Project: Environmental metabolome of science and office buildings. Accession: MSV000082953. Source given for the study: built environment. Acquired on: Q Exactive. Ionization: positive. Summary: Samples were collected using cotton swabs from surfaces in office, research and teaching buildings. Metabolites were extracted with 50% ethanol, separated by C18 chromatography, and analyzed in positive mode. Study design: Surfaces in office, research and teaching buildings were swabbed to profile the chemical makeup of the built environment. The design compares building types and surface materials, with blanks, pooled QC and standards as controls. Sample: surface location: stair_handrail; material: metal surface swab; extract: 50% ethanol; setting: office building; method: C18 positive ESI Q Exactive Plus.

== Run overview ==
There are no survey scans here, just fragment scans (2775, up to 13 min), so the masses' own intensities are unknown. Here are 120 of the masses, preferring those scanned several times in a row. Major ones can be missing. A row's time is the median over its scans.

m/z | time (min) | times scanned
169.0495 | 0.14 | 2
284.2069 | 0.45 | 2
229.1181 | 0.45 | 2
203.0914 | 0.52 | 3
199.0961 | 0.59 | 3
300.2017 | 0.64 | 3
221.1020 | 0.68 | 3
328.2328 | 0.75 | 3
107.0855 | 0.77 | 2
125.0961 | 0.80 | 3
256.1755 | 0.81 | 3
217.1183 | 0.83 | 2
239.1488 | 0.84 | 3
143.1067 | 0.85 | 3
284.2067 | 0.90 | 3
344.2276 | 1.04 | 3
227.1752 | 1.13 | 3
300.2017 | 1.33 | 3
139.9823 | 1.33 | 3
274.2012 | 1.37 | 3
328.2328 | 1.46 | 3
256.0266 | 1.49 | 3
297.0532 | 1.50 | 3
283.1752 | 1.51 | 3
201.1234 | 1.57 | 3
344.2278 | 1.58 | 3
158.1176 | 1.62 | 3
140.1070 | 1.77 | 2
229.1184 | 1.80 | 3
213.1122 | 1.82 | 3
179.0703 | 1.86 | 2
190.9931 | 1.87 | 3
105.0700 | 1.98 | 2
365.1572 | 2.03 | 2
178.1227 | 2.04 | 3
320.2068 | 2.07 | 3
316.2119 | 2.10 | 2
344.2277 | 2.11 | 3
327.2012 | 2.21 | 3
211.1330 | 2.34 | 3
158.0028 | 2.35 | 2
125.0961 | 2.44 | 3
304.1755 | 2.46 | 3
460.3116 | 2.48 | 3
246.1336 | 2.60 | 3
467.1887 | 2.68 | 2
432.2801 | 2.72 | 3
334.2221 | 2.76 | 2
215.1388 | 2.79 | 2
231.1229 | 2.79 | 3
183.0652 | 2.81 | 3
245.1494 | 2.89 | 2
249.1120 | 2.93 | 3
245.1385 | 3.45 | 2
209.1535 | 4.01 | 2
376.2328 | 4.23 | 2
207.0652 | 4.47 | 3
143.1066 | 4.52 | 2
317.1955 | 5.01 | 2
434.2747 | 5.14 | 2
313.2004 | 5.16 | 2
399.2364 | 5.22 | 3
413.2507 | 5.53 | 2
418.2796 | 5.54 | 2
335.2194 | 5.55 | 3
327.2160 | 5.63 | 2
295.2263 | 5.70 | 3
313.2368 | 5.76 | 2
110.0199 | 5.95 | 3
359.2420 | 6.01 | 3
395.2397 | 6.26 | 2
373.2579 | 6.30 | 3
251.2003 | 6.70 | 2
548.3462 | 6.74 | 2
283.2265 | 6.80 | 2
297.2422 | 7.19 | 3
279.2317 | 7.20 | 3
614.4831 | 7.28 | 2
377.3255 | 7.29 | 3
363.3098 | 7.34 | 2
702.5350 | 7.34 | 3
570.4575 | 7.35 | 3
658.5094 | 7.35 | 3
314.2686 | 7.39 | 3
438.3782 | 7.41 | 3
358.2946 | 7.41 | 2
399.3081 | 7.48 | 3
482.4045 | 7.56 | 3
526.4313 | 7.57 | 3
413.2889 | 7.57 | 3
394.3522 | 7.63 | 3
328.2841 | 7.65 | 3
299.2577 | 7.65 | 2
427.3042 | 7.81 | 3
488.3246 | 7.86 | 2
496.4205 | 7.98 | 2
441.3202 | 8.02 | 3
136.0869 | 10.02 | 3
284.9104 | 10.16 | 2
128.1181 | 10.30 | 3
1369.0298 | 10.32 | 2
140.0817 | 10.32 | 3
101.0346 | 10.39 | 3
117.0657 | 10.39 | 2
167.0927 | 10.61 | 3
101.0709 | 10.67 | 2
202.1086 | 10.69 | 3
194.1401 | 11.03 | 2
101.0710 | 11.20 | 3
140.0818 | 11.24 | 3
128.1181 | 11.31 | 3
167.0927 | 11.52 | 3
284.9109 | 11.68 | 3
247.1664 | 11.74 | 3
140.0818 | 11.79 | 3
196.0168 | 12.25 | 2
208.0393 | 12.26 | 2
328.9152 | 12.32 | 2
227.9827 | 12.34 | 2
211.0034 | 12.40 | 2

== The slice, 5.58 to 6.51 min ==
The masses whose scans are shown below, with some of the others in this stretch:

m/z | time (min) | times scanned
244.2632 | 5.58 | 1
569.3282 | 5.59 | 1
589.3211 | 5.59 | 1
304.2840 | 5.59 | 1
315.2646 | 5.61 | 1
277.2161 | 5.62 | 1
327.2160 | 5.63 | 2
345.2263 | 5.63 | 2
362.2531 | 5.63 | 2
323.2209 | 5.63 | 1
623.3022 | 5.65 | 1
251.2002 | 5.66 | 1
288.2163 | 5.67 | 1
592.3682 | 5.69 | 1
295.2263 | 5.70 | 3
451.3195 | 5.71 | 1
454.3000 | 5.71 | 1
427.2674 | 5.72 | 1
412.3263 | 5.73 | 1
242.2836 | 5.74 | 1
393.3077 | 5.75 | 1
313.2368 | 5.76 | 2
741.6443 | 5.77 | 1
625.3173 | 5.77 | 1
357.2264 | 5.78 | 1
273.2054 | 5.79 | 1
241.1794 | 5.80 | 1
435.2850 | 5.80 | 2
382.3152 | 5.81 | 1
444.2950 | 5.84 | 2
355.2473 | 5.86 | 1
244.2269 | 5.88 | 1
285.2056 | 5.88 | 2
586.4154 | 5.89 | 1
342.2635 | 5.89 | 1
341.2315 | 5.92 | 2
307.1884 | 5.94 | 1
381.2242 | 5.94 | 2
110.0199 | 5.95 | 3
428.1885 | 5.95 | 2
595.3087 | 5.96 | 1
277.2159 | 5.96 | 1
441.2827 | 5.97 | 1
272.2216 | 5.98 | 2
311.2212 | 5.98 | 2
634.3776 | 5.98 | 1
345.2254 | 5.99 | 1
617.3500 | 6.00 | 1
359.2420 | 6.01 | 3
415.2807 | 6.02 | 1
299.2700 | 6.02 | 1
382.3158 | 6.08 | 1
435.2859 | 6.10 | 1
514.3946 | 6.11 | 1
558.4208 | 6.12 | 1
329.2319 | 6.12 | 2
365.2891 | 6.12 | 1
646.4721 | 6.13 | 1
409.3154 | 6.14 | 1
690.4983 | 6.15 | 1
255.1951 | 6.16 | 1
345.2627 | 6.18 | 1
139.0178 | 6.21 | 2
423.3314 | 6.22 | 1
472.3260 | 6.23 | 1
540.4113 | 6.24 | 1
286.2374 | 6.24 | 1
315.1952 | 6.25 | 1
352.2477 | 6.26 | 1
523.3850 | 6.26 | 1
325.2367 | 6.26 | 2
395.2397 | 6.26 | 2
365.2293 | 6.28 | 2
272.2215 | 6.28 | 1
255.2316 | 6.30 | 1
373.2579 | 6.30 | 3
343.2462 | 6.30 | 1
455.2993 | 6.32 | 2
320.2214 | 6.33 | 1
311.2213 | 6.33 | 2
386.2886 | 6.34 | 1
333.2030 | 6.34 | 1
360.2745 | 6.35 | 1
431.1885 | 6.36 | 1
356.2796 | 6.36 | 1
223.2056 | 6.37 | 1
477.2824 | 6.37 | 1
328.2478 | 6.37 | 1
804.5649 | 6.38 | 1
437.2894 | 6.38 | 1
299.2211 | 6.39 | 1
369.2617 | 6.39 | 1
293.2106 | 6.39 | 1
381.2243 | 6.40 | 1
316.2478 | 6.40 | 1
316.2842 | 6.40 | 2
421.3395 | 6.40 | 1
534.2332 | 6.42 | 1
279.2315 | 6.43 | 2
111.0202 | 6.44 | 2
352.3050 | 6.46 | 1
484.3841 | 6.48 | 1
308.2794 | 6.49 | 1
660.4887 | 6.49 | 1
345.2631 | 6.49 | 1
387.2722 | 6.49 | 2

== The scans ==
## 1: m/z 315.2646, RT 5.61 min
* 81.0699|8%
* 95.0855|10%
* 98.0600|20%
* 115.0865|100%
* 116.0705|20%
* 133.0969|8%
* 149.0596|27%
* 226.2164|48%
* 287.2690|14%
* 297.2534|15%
C17H35N2O3+; most likely C17H34N2O3 as [M+H]+. No structure assigned.
Peak assignments: m/z 297.2534 C17H33N2O2+; m/z 287.2690 C16H35N2O2+; m/z 226.2164 C14H28NO+; m/z 149.0596 C9H9O2+; m/z 133.0969 C5H13N2O2+; m/z 116.0705 C5H10NO2+; m/z 115.0865 C5H11N2O+; m/z 98.0600 C5H8NO+; m/z 95.0855 C7H11+; m/z 81.0699 C6H9+

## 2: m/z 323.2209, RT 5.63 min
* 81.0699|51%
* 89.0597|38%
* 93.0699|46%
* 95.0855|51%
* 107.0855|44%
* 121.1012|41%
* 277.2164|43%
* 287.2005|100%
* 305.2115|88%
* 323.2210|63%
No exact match. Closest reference: FA 18:2;O3 ([M+H-2H2O]+ 293.2111), shifted by +30.0106 (+CH2O). 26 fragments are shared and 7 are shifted. That gives C19H31O4+. The link is tentative.
Peak assignments: m/z 323.2210 C19H31O4+ precursor; m/z 305.2115 C19H29O3+; m/z 287.2005 C19H27O2+; m/z 277.2164 C18H29O2+; m/z 121.1012 C9H13+; m/z 107.0855 C8H11+; m/z 95.0855 C7H11+; m/z 93.0699 C7H9+; m/z 81.0699 C6H9+

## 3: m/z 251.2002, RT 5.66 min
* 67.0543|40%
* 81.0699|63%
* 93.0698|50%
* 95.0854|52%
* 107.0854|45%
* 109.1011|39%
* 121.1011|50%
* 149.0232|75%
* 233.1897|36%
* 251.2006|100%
Ion formula C16H27O2+; adduct and structure open. Possibly formed in the source.
Peak assignments: m/z 251.2006 C16H27O2+ precursor; m/z 233.1897 C16H25O+; m/z 121.1011 C9H13+; m/z 109.1011 C8H13+; m/z 107.0854 C8H11+; m/z 95.0854 C7H11+; m/z 93.0698 C7H9+; m/z 81.0699 C6H9+; m/z 67.0543 C5H7+

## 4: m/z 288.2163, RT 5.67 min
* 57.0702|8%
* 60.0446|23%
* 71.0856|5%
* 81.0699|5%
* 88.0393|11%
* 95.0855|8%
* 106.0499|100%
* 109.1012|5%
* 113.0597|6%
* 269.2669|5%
Level 2: C15H29NO4 | [M+H]+ | CCCCCCCCCCCC(=O)NC(CO)C(=O)O Chain, branch and double-bond positions are not determined.
Peak assignments: m/z 113.0597 C6H9O2+; m/z 109.1012 C8H13+; m/z 106.0499 C3H8NO3+; m/z 95.0855 C7H11+; m/z 88.0393 C3H6NO2+; m/z 81.0699 C6H9+; m/z 71.0856 C5H11+; m/z 60.0446 C2H6NO+; m/z 57.0702 C4H9+

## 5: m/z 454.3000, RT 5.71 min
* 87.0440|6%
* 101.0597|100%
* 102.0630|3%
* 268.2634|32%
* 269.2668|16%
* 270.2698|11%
Fragments with one fitting formula: 101.0597 C5H9O2+, 87.0440 C4H7O2+. Tentative formulas, best first: C21H44NO9+, score 0.42. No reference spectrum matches.

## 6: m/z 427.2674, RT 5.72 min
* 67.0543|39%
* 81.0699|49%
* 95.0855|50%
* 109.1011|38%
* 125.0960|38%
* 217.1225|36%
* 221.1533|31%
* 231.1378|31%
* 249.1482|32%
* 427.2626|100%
Fragments with one fitting formula: 125.0960 C8H13O+, 109.1011 C8H13+, 95.0855 C7H11+, 81.0699 C6H9+, 67.0543 C5H7+. Tentative formulas, best first: C23H39O7+, score 0.45. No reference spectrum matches. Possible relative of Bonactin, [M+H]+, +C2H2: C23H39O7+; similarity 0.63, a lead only.

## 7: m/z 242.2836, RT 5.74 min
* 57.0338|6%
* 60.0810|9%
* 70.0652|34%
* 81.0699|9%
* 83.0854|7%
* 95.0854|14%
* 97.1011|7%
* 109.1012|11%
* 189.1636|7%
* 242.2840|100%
Ion formula probably C16H36N+.

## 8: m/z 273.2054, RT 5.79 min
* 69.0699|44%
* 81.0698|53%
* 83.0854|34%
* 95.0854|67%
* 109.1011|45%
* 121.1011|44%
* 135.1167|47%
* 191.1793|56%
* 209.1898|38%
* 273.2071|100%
Neutral losses: CH2O2 + H2O to 209.1898. Fragments with one fitting formula: 109.1011 C8H13+, 95.0854 C7H11+, 83.0854 C6H11+, 81.0698 C6H9+, 69.0699 C5H9+. No formula scored well. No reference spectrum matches.

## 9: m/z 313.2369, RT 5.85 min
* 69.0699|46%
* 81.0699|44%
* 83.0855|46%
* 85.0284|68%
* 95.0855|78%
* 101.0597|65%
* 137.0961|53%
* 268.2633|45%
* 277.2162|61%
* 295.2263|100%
Neutral losses: H2O to 295.2263, 2 H2O to 277.2162. Fragments with one fitting formula: 137.0961 C9H13O+, 101.0597 C5H9O2+, 95.0855 C7H11+, 85.0284 C4H5O2+, 83.0855 C6H11+, 81.0699 C6H9+, 69.0699 C5H9+. No formula scored well. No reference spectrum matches.

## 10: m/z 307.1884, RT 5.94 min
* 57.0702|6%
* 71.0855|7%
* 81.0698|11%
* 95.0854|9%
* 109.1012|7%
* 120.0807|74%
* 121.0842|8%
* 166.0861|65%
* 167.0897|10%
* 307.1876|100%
Fragments with one fitting formula: 120.0807 C8H10N+, 109.1012 C8H13+, 95.0854 C7H11+, 81.0698 C6H9+, 71.0855 C5H11+, 57.0702 C4H9+. No formula scored well. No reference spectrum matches.

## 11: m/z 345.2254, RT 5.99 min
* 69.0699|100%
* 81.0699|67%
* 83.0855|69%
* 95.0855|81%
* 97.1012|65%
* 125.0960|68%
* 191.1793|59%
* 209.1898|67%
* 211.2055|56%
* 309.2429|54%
Ion formula probably C18H33O6+. This scan alone may not settle the call.
Peak assignments: m/z 211.2055 C14H27O+; m/z 209.1898 C14H25O+; m/z 191.1793 C14H23+; m/z 125.0960 C8H13O+; m/z 97.1012 C7H13+; m/z 95.0855 C7H11+; m/z 83.0855 C6H11+; m/z 81.0699 C6H9+; m/z 69.0699 C5H9+

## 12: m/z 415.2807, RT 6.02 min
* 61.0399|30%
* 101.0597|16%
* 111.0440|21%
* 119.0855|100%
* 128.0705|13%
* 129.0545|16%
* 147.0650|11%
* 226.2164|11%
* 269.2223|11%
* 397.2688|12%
Neutral losses: C6H10O4 to 269.2223. Tentative formulas, best first: C21H39N2O6+, score 0.85. The first would be C21H38N2O6 as [M+H]+. Under C21H39N2O6+: assigned product ions: 397.2688 C21H37N2O5+, 269.2223 C15H29N2O2+, 226.2164 C14H28NO+, 147.0650 C6H11O4+, 129.0545 C6H9O3+, 128.0705 C6H10NO2+, 119.0855 C9H11+, 111.0440 C6H7O2+, 101.0597 C5H9O2+. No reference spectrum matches.

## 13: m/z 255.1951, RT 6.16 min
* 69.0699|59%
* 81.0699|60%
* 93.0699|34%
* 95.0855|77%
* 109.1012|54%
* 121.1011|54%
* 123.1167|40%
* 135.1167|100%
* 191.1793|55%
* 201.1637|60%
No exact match. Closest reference: 8-hydroxy-8-(3-octyloxiran-2-yl)octanoic acid, CCCCCCCCC1OC1C(O)CCCCCCC(=O)O ([M+H-H2O]+ 297.2424), shifted by -42.0470 (-C3H6). 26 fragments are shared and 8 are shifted. Ion formula C15H27O3+. Treat the relationship as a lead only.
Peak assignments: m/z 201.1637 C15H21+; m/z 191.1793 C14H23+; m/z 135.1167 C10H15+; m/z 123.1167 C9H15+; m/z 121.1011 C9H13+; m/z 109.1012 C8H13+; m/z 95.0855 C7H11+; m/z 93.0699 C7H9+; m/z 81.0699 C6H9+; m/z 69.0699 C5H9+

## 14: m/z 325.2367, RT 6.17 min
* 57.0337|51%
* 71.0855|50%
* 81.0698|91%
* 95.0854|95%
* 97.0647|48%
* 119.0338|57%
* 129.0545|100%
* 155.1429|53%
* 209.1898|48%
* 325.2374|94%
Ion formula C19H33O4+; adduct and structure open.
Peak assignments: m/z 325.2374 C19H33O4+ precursor; m/z 209.1898 C14H25O+; m/z 155.1429 C10H19O+; m/z 129.0545 C6H9O3+; m/z 119.0338 C4H7O4+; m/z 97.0647 C6H9O+; m/z 95.0854 C7H11+; m/z 81.0698 C6H9+; m/z 71.0855 C5H11+; m/z 57.0337 C3H5O+

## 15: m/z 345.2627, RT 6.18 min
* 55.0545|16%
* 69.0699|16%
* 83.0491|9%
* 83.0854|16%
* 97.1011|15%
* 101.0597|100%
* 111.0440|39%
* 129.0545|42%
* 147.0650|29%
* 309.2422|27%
C19H37O5+; most likely C19H36O5 as [M+H]+. No structure assigned.
Peak assignments: m/z 309.2422 C19H33O3+; m/z 147.0650 C6H11O4+; m/z 129.0545 C6H9O3+; m/z 111.0440 C6H7O2+; m/z 101.0597 C5H9O2+; m/z 97.1011 C7H13+; m/z 83.0854 C6H11+; m/z 83.0491 C5H7O+; m/z 69.0699 C5H9+; m/z 55.0545 C4H7+

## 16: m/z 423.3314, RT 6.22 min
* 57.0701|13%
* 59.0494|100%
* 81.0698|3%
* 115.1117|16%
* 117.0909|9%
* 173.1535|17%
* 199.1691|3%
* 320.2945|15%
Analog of PPG (7) (CC(O)COC(C)COC(C)COC(C)COC(C)COC(C)COC(C)CO); mass difference -1.9793, +CH2 -O. 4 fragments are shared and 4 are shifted. Likely C22H46O7, observed as [M+H]+. The link is tentative.
Peak assignments: m/z 173.1535 C10H21O2+; m/z 117.0909 C6H13O2+; m/z 115.1117 C7H15O+; m/z 59.0494 C3H7O+; m/z 57.0701 C4H9+

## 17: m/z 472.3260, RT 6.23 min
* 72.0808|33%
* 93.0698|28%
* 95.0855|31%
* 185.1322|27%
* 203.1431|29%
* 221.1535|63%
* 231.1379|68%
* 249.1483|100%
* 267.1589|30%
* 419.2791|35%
Ion formula C25H46NO7+; adduct and structure open.
Peak assignments: m/z 419.2791 C25H39O5+; m/z 267.1589 C15H23O4+; m/z 249.1483 C15H21O3+; m/z 231.1379 C15H19O2+; m/z 221.1535 C14H21O2+; m/z 203.1431 C14H19O+; m/z 185.1322 C14H17+; m/z 95.0855 C7H11+; m/z 93.0698 C7H9+

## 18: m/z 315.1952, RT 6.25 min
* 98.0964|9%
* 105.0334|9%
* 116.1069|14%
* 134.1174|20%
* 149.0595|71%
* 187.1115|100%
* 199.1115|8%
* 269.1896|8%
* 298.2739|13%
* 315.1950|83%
[M+H]+ of C20H26O3; best candidate, uncertain: CC(C)c1ccc2c(c1)C(=O)CC1C(C)(C(=O)O)CCCC21C.
Structure candidates for C20H26O3 [M+H]+, most likely first: CC(C)c1ccc2c(c1)C(=O)CC1C(C)(C(=O)O)CCCC21C (66%); CC(C)c1ccc2c(c1)CC(=O)C1C(C)(C(=O)O)CCCC21C (5%); CC(C)c1ccc2c(c1)C(=O)CC1(C)C(C(=O)O)CCCC21C (4%); CC(C)c1ccc2c(c1)C(=O)CC1C(C)(OC=O)CCCC21C (3%); something else (22%)
Peak assignments: m/z 315.1950 C20H27O3+ precursor; m/z 269.1896 C19H25O+; m/z 199.1115 C14H15O+; m/z 187.1115 C13H15O+; m/z 149.0595 C9H9O2+; m/z 105.0334 C7H5O+

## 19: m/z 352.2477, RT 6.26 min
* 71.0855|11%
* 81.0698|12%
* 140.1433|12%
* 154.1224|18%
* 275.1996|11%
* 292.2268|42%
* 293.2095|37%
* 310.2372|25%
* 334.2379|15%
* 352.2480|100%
Ion formula C20H34NO4+; adduct and structure open.
Peak assignments: m/z 352.2480 C20H34NO4+ precursor; m/z 334.2379 C20H32NO3+; m/z 310.2372 C18H32NO3+; m/z 292.2268 C18H30NO2+; m/z 275.1996 C18H27O2+; m/z 154.1224 C9H16NO+; m/z 140.1433 C9H18N+; m/z 81.0698 C6H9+; m/z 71.0855 C5H11+

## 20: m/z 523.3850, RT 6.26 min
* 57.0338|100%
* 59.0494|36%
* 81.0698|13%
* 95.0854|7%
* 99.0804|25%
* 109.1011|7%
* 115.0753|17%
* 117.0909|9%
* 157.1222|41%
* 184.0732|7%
Ion formula probably C27H55O9+.
Peak assignments: m/z 157.1222 C9H17O2+; m/z 117.0909 C6H13O2+; m/z 115.0753 C6H11O2+; m/z 109.1011 C8H13+; m/z 99.0804 C6H11O+; m/z 95.0854 C7H11+; m/z 81.0698 C6H9+; m/z 59.0494 C3H7O+; m/z 57.0338 C3H5O+

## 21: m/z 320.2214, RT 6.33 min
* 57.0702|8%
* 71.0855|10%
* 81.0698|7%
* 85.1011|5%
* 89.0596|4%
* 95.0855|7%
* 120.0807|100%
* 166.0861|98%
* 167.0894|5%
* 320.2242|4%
Neutral formula C19H29NO3 ([M+H]+); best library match Phe-C10:0, SMILES CCCCCCCCCC(=O)NC(Cc1ccccc1)C(=O)O.
Peak assignments: m/z 320.2242 C19H30NO3+ precursor; m/z 166.0861 C9H12NO2+; m/z 120.0807 C8H10N+ phenylalanine immonium; m/z 95.0855 C7H11+; m/z 85.1011 C6H13+; m/z 81.0698 C6H9+; m/z 71.0855 C5H11+; m/z 57.0702 C4H9+

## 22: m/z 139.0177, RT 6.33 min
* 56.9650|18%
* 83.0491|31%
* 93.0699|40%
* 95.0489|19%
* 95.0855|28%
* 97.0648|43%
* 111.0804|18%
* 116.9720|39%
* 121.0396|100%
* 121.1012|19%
No formula scored well. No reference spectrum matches.

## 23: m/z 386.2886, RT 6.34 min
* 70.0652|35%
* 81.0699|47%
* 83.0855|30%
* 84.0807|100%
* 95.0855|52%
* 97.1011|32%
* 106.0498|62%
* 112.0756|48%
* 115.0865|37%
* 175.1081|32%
C21H40NO5+; most likely C21H39NO5 as [M+H]+. No structure assigned. This scan alone may not settle the call.
Peak assignments: m/z 112.0756 C6H10NO+; m/z 106.0498 C3H8NO3+; m/z 97.1011 C7H13+; m/z 95.0855 C7H11+; m/z 84.0807 C5H10N+; m/z 83.0855 C6H11+; m/z 81.0699 C6H9+; m/z 70.0652 C4H8N+

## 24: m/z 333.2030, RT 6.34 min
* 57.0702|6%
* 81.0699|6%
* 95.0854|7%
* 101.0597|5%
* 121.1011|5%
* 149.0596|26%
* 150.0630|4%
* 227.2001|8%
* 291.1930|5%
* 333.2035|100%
Ion formula probably C18H30NaO4+. This ion alone may not settle the call.
Peak assignments: m/z 333.2035 C18H30NaO4+ precursor; m/z 291.1930 C16H28NaO3+; m/z 227.2001 C14H27O2+; m/z 149.0596 C9H9O2+; m/z 121.1011 C9H13+; m/z 101.0597 C5H9O2+; m/z 95.0854 C7H11+; m/z 81.0699 C6H9+; m/z 57.0702 C4H9+

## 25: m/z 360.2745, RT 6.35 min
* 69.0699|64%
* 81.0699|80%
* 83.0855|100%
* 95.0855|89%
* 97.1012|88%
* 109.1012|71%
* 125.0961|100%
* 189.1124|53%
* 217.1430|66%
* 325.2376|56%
Ion formula probably C19H38NO5+.
Peak assignments: m/z 325.2376 C19H33O4+; m/z 217.1430 C11H21O4+; m/z 189.1124 C9H17O4+; m/z 125.0961 C8H13O+; m/z 109.1012 C8H13+; m/z 97.1012 C7H13+; m/z 95.0855 C7H11+; m/z 83.0855 C6H11+; m/z 81.0699 C6H9+; m/z 69.0699 C5H9+

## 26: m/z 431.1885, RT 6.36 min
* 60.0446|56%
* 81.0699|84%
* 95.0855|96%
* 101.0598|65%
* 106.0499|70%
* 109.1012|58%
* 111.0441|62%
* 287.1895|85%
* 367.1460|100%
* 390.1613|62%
Fragments with one fitting formula: 111.0441 C6H7O2+, 109.1012 C8H13+, 106.0499 C3H8NO3+, 101.0598 C5H9O2+, 95.0855 C7H11+, 81.0699 C6H9+, 60.0446 C2H6NO+. No formula scored well. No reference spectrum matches.

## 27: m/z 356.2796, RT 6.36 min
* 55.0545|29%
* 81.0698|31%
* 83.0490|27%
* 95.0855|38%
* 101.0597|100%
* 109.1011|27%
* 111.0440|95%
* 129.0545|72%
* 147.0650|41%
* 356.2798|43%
Ion formula C20H38NO4+; adduct and structure open.
Peak assignments: m/z 356.2798 C20H38NO4+ precursor; m/z 147.0650 C6H11O4+; m/z 129.0545 C6H9O3+; m/z 111.0440 C6H7O2+; m/z 109.1011 C8H13+; m/z 101.0597 C5H9O2+; m/z 95.0855 C7H11+; m/z 83.0490 C5H7O+; m/z 81.0698 C6H9+; m/z 55.0545 C4H7+

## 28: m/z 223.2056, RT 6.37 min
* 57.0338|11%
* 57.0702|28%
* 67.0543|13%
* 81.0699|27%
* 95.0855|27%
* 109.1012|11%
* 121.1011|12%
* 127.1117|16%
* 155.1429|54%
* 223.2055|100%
Ion formula C15H27O+; adduct and structure open.
Peak assignments: m/z 223.2055 C15H27O+ precursor; m/z 155.1429 C10H19O+; m/z 127.1117 C8H15O+; m/z 121.1011 C9H13+; m/z 109.1012 C8H13+; m/z 95.0855 C7H11+; m/z 81.0699 C6H9+; m/z 67.0543 C5H7+; m/z 57.0702 C4H9+; m/z 57.0338 C3H5O+

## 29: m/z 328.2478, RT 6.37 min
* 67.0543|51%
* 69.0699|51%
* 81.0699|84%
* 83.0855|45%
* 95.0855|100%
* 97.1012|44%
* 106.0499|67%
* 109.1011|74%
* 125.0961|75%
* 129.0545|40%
Ion formula C18H34NO4+; adduct and structure open.
Peak assignments: m/z 129.0545 C6H9O3+; m/z 125.0961 C8H13O+; m/z 109.1011 C8H13+; m/z 97.1012 C7H13+; m/z 95.0855 C7H11+; m/z 83.0855 C6H11+; m/z 81.0699 C6H9+; m/z 69.0699 C5H9+; m/z 67.0543 C5H7+

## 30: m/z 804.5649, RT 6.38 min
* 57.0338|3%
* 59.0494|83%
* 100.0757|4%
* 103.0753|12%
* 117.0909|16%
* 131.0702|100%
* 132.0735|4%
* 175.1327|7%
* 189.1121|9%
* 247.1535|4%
Ion formula probably C39H82NO15+.
Structure candidates for C39H78O15 [M+NH4]+, most likely first: CC(O)COC(C)COC(C)COC(C)COC(C)COC(C)COC(C)COC(C)COC(C)COC(C)COC(C)COC(C)COC(C)C(=O)O (in silico) (11%); CC(O)COC(C)COC(C)COC(C)COC(C)COC(C)COC(C)COC(C)COC(C)COC(C)COC(C)COC(C)COCCC(=O)O (6%); something else (83%)
Peak assignments: m/z 189.1121 C9H17O4+; m/z 175.1327 C9H19O3+; m/z 131.0702 C6H11O3+; m/z 117.0909 C6H13O2+; m/z 103.0753 C5H11O2+; m/z 59.0494 C3H7O+

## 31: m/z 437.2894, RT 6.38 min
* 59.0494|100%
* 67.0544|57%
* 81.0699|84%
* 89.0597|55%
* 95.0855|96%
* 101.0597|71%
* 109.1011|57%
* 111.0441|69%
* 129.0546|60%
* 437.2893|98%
Ion formula probably C25H41O6+. This ion alone may not settle the call.
Peak assignments: m/z 437.2893 C25H41O6+ precursor; m/z 129.0546 C6H9O3+; m/z 111.0441 C6H7O2+; m/z 109.1011 C8H13+; m/z 101.0597 C5H9O2+; m/z 95.0855 C7H11+; m/z 81.0699 C6H9+; m/z 67.0544 C5H7+; m/z 59.0494 C3H7O+

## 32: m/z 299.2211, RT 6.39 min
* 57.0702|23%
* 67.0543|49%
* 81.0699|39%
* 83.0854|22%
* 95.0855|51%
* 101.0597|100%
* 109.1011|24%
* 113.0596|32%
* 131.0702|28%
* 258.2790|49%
Ion formula C17H31O4+; adduct and structure open.
Peak assignments: m/z 131.0702 C6H11O3+; m/z 113.0596 C6H9O2+; m/z 109.1011 C8H13+; m/z 101.0597 C5H9O2+; m/z 95.0855 C7H11+; m/z 83.0854 C6H11+; m/z 81.0699 C6H9+; m/z 67.0543 C5H7+; m/z 57.0702 C4H9+

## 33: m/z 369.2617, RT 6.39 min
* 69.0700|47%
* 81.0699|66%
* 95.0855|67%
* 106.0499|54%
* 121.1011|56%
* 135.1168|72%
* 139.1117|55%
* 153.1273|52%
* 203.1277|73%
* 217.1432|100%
Fragments with one fitting formula: 153.1273 C10H17O+, 139.1117 C9H15O+, 135.1168 C10H15+, 121.1011 C9H13+, 106.0499 C3H8NO3+, 95.0855 C7H11+, 81.0699 C6H9+, 69.0700 C5H9+. No formula scored well. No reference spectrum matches.

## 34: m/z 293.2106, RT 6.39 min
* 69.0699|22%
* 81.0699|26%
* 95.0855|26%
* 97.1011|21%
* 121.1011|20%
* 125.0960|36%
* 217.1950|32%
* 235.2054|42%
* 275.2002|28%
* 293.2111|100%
Ion formula C18H29O3+; adduct and structure open.
Peak assignments: m/z 293.2111 C18H29O3+ precursor; m/z 275.2002 C18H27O2+; m/z 235.2054 C16H27O+; m/z 217.1950 C16H25+; m/z 125.0960 C8H13O+; m/z 121.1011 C9H13+; m/z 97.1011 C7H13+; m/z 95.0855 C7H11+; m/z 81.0699 C6H9+; m/z 69.0699 C5H9+

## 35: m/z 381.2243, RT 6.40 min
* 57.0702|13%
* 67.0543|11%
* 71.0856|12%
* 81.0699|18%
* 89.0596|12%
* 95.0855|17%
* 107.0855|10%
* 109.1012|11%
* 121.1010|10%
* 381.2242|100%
Fragments with one fitting formula: 121.1010 C9H13+, 109.1012 C8H13+, 107.0855 C8H11+, 95.0855 C7H11+, 89.0596 C4H9O2+, 81.0699 C6H9+, 71.0856 C5H11+, 67.0543 C5H7+, 57.0702 C4H9+. No formula scored well. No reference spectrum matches.

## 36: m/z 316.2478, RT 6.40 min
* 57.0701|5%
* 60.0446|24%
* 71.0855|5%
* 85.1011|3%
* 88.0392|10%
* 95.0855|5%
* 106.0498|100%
C17H33NO4, [M+H]+, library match (level 2). SMILES CCCCCCCCCCCCCC(=O)NC(CO)C(=O)O Branching and double-bond position are not determined by this spectrum.
Peak assignments: m/z 106.0498 C3H8NO3+; m/z 95.0855 C7H11+; m/z 88.0392 C3H6NO2+; m/z 85.1011 C6H13+; m/z 71.0855 C5H11+; m/z 60.0446 C2H6NO+; m/z 57.0701 C4H9+

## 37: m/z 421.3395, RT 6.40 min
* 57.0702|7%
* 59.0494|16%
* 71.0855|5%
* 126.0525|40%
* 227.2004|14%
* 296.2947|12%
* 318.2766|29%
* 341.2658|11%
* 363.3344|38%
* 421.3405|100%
Tentatively pendecamaine, CCCCCCCCCCCCCCCC(=O)NCCC[N+](C)(C)CC(=O)[O-] or a related isomer (C23H46N2O3, [M+Na]+).
Peak assignments: m/z 421.3405 C23H46N2NaO3+ precursor; m/z 363.3344 C21H44N2NaO+; m/z 318.2766 C19H37NNaO+; m/z 296.2947 C19H38NO+; m/z 227.2004 C14H27O2+; m/z 126.0525 C4H9NNaO2+; m/z 71.0855 C5H11+; m/z 59.0494 C3H7O+; m/z 57.0702 C4H9+

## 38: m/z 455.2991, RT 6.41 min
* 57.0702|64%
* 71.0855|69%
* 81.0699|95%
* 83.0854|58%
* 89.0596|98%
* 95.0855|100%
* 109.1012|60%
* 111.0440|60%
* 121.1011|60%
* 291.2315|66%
Ion formula probably C25H43O7+. This scan alone may not settle the call.
Peak assignments: m/z 291.2315 C19H31O2+; m/z 121.1011 C9H13+; m/z 111.0440 C6H7O2+; m/z 109.1012 C8H13+; m/z 95.0855 C7H11+; m/z 83.0854 C6H11+; m/z 81.0699 C6H9+; m/z 71.0855 C5H11+; m/z 57.0702 C4H9+

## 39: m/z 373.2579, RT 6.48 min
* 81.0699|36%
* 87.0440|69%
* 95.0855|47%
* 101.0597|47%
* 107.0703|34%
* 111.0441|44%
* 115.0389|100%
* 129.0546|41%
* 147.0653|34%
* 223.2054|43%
C20H37O6+; most likely C20H36O6 as [M+H]+. No structure assigned.
Peak assignments: m/z 223.2054 C15H27O+; m/z 147.0653 C6H11O4+; m/z 129.0546 C6H9O3+; m/z 115.0389 C5H7O3+; m/z 111.0441 C6H7O2+; m/z 107.0703 C4H11O3+; m/z 101.0597 C5H9O2+; m/z 95.0855 C7H11+; m/z 87.0440 C4H7O2+; m/z 81.0699 C6H9+

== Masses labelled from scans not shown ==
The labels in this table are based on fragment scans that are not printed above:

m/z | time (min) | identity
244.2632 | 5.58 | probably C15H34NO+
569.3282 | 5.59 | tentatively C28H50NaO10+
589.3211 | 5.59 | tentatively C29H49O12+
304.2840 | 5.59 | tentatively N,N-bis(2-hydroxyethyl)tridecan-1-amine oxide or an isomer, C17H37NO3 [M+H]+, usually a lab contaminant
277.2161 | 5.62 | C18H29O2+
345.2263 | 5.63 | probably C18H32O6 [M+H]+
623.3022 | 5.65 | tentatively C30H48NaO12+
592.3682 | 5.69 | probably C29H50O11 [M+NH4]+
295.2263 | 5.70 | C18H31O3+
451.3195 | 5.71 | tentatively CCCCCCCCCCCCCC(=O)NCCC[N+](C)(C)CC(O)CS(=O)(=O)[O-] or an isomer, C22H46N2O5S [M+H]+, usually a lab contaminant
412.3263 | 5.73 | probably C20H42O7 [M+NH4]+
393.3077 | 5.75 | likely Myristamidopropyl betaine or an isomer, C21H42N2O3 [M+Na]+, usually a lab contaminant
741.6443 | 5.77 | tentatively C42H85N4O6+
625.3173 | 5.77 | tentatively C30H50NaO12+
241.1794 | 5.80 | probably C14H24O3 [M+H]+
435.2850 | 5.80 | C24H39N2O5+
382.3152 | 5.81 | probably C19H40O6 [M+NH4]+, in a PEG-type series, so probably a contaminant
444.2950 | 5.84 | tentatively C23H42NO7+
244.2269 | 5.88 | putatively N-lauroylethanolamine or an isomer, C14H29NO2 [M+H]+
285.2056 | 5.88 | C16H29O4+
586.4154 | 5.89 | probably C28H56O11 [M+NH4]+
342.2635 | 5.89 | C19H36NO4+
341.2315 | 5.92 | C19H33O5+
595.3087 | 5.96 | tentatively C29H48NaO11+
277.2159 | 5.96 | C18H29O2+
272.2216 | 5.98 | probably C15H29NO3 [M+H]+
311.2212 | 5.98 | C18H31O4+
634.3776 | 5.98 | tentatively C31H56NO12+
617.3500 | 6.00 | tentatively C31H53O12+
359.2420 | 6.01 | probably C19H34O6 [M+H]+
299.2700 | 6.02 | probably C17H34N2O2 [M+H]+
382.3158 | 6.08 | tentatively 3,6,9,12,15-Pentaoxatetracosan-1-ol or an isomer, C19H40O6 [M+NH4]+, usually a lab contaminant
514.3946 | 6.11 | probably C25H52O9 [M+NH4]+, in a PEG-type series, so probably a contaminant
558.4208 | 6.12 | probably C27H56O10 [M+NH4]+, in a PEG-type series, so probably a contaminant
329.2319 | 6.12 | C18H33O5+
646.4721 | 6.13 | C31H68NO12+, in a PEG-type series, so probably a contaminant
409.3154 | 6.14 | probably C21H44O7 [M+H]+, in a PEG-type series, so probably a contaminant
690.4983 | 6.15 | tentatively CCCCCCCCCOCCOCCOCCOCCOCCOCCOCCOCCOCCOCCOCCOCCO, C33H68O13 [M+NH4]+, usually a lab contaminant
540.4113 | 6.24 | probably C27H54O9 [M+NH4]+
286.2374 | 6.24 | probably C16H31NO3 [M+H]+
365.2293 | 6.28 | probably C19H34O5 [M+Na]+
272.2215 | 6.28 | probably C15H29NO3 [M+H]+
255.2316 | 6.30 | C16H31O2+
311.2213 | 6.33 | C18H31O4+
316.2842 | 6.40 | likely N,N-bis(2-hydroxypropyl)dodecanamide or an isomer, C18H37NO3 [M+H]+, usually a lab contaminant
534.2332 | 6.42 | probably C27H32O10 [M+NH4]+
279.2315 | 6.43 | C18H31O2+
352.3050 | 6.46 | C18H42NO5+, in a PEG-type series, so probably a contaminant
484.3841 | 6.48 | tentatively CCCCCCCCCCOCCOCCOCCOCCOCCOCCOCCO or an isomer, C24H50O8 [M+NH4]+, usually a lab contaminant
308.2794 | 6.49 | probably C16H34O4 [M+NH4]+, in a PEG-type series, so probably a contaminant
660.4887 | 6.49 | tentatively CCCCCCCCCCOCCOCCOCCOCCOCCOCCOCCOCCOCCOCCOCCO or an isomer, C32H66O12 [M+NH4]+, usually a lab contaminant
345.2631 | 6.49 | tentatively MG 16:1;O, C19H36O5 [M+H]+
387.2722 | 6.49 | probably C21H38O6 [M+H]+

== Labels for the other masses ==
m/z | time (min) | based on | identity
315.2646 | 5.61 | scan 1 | probably C17H34N2O3 [M+H]+
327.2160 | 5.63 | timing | probably [M+H-H2O]+ of the molecule that gives 345.2263 (C18H32O6)
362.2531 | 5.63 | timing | probably [M+NH4]+ of the molecule that gives 345.2263 (C18H32O6)
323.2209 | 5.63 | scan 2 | C19H31O4+
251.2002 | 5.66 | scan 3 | C16H27O2+
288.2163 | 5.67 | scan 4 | putatively CCCCCCCCCCCC(=O)NC(CO)C(=O)O or an isomer, C15H29NO4 [M+H]+
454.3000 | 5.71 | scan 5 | unassigned
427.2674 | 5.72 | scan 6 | unassigned
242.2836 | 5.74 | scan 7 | tentatively C16H36N+
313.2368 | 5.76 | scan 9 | unassigned
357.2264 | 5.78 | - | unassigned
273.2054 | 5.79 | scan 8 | unassigned
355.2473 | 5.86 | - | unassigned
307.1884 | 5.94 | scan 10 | unassigned
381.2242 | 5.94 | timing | probably [M+Na]+ of the molecule that gives 359.2420 (C19H34O6)
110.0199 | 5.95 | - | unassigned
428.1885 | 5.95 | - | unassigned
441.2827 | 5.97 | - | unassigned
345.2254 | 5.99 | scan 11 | tentatively C18H33O6+
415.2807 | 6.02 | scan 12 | unassigned
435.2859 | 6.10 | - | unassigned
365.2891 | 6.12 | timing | probably [M+H]+ of the molecule that gives 382.3158 (tentatively 3,6,9,12,15-Pentaoxatetracosan-1-ol or an isomer), usually a lab contaminant
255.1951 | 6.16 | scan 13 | C15H27O3+
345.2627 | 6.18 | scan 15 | probably C19H36O5 [M+H]+
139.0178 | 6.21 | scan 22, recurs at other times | unassigned (perhaps background, or a peak's tail)
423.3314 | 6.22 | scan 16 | probably C22H46O7 [M+H]+
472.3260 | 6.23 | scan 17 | C25H46NO7+
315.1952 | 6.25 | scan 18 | tentatively CC(C)c1ccc2c(c1)C(=O)CC1C(C)(C(=O)O)CCCC21C, C20H26O3 [M+H]+
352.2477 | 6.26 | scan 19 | C20H34NO4+
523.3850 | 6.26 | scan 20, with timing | probably [M+H]+ of the molecule that gives 540.4113 (C27H54O9)
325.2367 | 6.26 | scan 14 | C19H33O4+
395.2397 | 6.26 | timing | probably [M+Na]+ of the molecule that gives 373.2579 (C20H36O6)
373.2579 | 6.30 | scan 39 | probably C20H36O6 [M+H]+
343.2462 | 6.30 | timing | probably [M+H]+ of the molecule that gives 365.2293 (C19H34O5)
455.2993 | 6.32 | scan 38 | tentatively C25H43O7+
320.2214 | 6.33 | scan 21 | putatively Phe-C10:0, C19H29NO3 [M+H]+
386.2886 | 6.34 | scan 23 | probably C21H39NO5 [M+H]+
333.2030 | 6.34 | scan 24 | tentatively C18H30NaO4+
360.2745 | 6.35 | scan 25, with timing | probably [M+NH4]+ of the molecule that gives 365.2293 (C19H34O5)
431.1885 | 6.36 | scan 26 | unassigned
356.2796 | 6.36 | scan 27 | C20H38NO4+
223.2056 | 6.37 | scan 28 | C15H27O+
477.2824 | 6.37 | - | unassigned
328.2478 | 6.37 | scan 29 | C18H34NO4+
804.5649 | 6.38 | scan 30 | tentatively C39H82NO15+
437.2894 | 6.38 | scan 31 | tentatively C25H41O6+
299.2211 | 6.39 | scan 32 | C17H31O4+
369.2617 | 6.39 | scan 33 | unassigned
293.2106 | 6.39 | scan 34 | C18H29O3+
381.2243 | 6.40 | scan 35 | unassigned
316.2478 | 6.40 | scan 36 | putatively CCCCCCCCCCCCCC(=O)NC(CO)C(=O)O or an isomer, C17H33NO4 [M+H]+
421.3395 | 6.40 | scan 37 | tentatively pendecamaine or an isomer, C23H46N2O3 [M+Na]+, usually a lab contaminant
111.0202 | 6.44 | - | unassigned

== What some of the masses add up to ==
- At 5.63 min, 3 masses probably come from one molecule, C18H32O6: 345.2263 [M+H]+, 362.2531 [M+NH4]+ and 327.2160 [M+H-H2O]+.
- At 6.01 min, 2 masses probably come from one molecule, C19H34O6: 359.2420 [M+H]+ and 381.2242 [M+Na]+.
- At 6.08 min, 2 masses probably come from one molecule, tentatively 3,6,9,12,15-Pentaoxatetracosan-1-ol or an isomer (C19H40O6), usually a lab contaminant: 382.3158 [M+NH4]+ and 365.2891 [M+H]+.
- At 6.24 min, 2 masses probably come from one molecule, C27H54O9: 540.4113 [M+NH4]+ and 523.3850 [M+H]+.
- At 6.28 min, 3 masses probably come from one molecule, C19H34O5: 365.2293 [M+Na]+, 343.2462 [M+H]+ and 360.2745 [M+NH4]+.
- At 6.30 min, 2 masses probably come from one molecule, C20H36O6: 373.2579 [M+H]+ and 395.2397 [M+Na]+.